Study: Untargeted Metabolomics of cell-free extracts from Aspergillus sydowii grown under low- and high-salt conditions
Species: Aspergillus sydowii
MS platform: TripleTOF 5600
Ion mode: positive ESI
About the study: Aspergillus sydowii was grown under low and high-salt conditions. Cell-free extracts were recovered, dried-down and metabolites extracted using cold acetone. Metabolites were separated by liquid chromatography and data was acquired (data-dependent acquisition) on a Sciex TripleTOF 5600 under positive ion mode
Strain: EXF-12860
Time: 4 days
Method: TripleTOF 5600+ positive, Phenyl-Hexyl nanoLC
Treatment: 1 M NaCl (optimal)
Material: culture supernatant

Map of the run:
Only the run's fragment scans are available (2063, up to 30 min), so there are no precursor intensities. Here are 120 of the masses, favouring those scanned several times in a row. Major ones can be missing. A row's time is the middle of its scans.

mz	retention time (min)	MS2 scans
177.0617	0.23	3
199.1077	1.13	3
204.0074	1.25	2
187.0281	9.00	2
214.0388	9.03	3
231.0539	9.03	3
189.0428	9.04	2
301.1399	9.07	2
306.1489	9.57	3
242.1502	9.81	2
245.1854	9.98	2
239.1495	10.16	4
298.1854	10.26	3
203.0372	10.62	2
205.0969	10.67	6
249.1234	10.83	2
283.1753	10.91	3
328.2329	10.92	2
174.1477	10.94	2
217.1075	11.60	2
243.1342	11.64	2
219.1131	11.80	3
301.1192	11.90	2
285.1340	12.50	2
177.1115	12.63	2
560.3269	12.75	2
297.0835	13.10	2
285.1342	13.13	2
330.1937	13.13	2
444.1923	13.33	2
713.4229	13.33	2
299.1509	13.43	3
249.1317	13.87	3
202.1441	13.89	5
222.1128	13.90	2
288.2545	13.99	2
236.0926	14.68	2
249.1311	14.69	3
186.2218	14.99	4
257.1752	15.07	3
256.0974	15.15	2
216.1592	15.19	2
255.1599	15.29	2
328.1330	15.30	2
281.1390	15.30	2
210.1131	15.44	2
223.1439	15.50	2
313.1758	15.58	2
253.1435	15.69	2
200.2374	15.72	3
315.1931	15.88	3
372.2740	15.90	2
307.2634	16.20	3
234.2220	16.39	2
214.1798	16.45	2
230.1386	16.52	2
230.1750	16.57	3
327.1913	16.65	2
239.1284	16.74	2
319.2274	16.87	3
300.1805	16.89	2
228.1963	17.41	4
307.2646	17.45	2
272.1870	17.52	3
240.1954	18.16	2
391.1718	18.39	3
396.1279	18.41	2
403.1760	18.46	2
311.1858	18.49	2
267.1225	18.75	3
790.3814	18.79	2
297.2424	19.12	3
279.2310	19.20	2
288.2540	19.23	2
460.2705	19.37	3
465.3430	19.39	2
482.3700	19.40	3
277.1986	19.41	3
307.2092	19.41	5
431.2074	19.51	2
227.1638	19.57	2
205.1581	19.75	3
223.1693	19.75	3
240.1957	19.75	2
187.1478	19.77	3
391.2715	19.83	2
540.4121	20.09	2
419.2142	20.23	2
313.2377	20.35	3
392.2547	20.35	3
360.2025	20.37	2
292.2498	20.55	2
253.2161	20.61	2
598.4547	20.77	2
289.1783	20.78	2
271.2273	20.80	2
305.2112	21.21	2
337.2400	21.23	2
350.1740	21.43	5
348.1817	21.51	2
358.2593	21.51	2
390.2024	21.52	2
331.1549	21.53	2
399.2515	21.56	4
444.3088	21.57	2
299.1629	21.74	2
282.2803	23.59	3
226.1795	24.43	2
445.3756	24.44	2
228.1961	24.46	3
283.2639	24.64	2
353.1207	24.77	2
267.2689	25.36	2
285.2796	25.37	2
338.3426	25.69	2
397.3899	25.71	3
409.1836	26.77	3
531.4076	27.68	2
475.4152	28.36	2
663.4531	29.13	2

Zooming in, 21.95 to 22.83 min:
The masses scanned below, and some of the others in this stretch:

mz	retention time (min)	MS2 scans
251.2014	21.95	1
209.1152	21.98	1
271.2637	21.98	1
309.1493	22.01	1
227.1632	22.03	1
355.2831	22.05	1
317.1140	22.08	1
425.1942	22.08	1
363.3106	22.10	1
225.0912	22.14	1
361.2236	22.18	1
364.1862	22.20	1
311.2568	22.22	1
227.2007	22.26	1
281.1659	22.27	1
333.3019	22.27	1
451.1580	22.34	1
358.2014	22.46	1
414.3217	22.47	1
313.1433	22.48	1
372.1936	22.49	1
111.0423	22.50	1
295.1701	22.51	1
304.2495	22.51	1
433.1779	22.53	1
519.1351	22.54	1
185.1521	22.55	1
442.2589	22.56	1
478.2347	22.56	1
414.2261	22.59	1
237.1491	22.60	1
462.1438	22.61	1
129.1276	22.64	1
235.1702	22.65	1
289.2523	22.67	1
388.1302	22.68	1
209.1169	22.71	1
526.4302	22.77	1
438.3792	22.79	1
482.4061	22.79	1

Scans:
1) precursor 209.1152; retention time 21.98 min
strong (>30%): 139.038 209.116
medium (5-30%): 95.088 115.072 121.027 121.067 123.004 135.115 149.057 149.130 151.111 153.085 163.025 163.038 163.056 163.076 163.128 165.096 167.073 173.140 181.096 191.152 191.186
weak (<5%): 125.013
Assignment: Best ion formula, uncertain: C10H18NaO3+. Estimated probability 0.57.
Annotated peaks: 121.027 C5H6NaO2+ | 123.004 C4H4NaO3+ | 139.038 C5H8NaO3+ | 149.057 C7H10NaO2+ | 151.111 C10H15O+ | 209.116 C10H18NaO3+ precursor

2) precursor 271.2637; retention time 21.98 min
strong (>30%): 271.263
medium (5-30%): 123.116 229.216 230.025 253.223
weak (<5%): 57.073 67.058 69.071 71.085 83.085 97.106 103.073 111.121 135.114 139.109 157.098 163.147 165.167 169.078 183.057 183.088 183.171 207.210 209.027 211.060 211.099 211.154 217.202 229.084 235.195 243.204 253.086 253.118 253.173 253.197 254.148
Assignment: Ion C17H35O2+, likely [M+H]+ of C17H34O2; structure open.

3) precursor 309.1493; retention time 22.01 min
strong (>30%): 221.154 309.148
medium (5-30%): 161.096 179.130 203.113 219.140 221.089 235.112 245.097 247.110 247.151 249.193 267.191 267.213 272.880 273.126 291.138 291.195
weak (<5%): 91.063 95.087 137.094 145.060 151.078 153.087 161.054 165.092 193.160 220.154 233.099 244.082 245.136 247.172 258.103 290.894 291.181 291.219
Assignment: Best ion formula, uncertain: C20H21O3+.

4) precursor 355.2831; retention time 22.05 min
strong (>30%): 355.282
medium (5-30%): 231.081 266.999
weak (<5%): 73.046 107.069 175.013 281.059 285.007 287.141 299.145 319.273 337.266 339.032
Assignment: Reads as siloxane background ion. Estimated probability 0.95.

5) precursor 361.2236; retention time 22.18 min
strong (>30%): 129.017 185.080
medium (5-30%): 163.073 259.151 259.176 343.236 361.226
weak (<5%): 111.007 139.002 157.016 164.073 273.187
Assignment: Putatively Tributyl citrate (C18H32O7, [M+H]+): CCCCOC(=O)CC(O)(CC(=O)OCCCC)C(=O)OCCCC. Class: Organic acids and derivatives > Carboxylic acids and derivatives.
Annotated peaks: 111.007 C5H3O3+ | 129.017 C5H5O4+ | 185.080 C9H13O4+ | 361.226 C18H33O7+ precursor

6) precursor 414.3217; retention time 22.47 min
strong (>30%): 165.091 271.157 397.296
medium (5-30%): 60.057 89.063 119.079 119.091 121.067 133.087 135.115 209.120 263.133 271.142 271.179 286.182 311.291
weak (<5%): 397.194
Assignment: Ion formula C23H44NO5+; adduct and structure open. This scan alone may not settle the call.

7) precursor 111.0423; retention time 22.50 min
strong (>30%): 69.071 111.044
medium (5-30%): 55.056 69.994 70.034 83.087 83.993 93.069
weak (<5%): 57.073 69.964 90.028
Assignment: Unassigned.

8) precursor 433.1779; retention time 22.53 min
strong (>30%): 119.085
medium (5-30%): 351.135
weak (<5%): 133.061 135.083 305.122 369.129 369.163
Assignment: Formula candidates: C22H29N2O5S+ 0.15.

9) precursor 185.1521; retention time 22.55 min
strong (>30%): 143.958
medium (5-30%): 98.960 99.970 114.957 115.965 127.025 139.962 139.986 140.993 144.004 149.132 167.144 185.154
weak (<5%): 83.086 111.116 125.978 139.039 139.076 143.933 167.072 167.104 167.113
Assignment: Ion formula C11H21O2+; adduct and structure open. This scan alone may not settle the call. Much of the strong signal is not assigned to this ion.

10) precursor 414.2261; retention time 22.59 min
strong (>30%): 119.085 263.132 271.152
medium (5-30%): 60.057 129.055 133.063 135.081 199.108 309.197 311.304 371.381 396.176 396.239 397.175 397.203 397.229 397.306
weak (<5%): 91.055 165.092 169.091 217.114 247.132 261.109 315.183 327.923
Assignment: Ion formula C24H32NO5+; adduct and structure open. Estimated probability 0.99.
Annotated peaks: 119.085 C9H11+ | 129.055 C6H9O3+ | 135.081 C9H11O+ | 165.092 C10H13O2+ | 247.132 C15H19O3+ | 271.152 C14H23O5+ | 397.203 C24H29O5+

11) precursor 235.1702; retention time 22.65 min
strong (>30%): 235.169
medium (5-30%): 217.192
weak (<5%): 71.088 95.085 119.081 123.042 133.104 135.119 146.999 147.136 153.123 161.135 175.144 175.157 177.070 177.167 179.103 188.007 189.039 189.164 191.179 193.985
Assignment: Best ion formula, uncertain: C15H23O2+. This scan alone may not settle the call.

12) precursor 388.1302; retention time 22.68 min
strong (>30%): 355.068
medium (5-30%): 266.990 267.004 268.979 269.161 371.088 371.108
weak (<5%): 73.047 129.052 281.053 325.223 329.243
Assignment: Reads as siloxane background ion. Estimated probability 0.95.

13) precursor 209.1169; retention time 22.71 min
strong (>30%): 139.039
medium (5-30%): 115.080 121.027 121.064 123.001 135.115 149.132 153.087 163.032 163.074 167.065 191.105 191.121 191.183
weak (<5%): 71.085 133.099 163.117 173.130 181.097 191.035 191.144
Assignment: Precursor loses C2H6O to 163.074. Formula candidates: C12H17O3+ 0.78. Assuming C12H17O3+: assigned product ions: 163.074 C10H11O2+, 139.039 C7H7O3+, 121.064 C8H9O+, 121.027 C7H5O2+.

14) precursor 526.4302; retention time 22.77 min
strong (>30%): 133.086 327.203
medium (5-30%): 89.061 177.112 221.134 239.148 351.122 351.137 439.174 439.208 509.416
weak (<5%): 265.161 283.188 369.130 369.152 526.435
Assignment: Ion C27H60NO8+, likely [M+NH4]+ of C27H56O8; structure open. Estimated probability 0.86. Likely class: Organooxygen compounds.
Annotated peaks: 239.148 C10H23O6+ | 327.203 C14H31O8+ | 526.435 C27H60NO8+ precursor

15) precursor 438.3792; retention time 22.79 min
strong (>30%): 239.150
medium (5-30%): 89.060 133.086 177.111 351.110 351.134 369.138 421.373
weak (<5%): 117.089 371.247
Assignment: Ion C23H52NO6+, likely [M+NH4]+ of C23H48O6; structure open. Estimated probability 0.94. Likely class: Organooxygen compounds.
Annotated peaks: 239.150 C10H23O6+
Structure candidates for C23H48O6 [M+NH4]+, most likely first: 2-[2-[2-[2-(2-tridecoxyethoxy)ethoxy]ethoxy]ethoxy]ethanol, CCCCCCCCCCCCCOCCOCCOCCOCCOCCO, p=0.11 | CCCCCCCCCCCC(C)OCCOCCOCCOCCOCCO (in silico), p=0.09 | none of these, p=0.80

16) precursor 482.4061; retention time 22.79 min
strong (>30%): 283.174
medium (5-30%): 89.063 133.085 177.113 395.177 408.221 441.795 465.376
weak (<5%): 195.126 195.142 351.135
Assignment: Ion C25H56NO7+, likely [M+NH4]+ of C25H52O7; structure open. Estimated probability 0.91. Likely class: Organooxygen compounds.
Annotated peaks: 283.174 C12H27O7+ | 465.376 C25H53O7+
Structure candidates for C25H52O7 [M+NH4]+, most likely first: CCCCCCCCCCCCCOCCOCCOCCOCCOCCOCCO, p=0.22 | CCCCCCCCCCCC(C)OCCOCCOCCOCCOCCOCCO (in silico), p=0.10 | none of these, p=0.68

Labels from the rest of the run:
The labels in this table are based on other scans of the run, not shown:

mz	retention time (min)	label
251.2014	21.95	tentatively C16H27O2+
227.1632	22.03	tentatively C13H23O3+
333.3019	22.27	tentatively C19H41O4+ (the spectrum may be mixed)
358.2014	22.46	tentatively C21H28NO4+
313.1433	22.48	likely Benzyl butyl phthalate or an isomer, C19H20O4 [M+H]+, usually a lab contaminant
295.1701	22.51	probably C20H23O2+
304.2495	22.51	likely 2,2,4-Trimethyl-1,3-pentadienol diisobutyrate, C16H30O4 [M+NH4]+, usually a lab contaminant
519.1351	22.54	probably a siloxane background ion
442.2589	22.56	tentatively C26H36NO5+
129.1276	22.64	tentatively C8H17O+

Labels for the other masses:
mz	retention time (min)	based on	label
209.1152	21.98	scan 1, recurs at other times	tentatively C10H18NaO3+ (perhaps background, or a peak's tail)
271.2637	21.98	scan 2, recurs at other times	probably C17H34O2 [M+H]+ (perhaps background, or a peak's tail)
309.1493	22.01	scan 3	tentatively C20H21O3+
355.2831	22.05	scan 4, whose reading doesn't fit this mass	unknown
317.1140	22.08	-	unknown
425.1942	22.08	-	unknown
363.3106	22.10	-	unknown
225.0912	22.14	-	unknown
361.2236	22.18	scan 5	putatively Tributyl citrate, C18H32O7 [M+H]+, usually a lab contaminant
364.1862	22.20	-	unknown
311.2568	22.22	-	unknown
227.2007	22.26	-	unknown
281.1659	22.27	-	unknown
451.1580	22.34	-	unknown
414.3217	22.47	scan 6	probably C23H44NO5+
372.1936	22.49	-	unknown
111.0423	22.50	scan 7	unknown
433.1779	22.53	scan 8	unknown
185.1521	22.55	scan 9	probably C11H21O2+ (the spectrum may be mixed)
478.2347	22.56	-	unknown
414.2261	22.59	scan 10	C24H32NO5+
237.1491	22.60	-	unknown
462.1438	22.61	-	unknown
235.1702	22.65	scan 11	tentatively C15H23O2+
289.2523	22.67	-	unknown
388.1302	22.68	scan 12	probably a siloxane background ion
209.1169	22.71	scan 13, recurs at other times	unknown (perhaps background, or a peak's tail)
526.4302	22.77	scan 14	probably C27H56O8 [M+NH4]+
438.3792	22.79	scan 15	probably C23H48O6 [M+NH4]+
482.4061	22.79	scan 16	probably C25H52O7 [M+NH4]+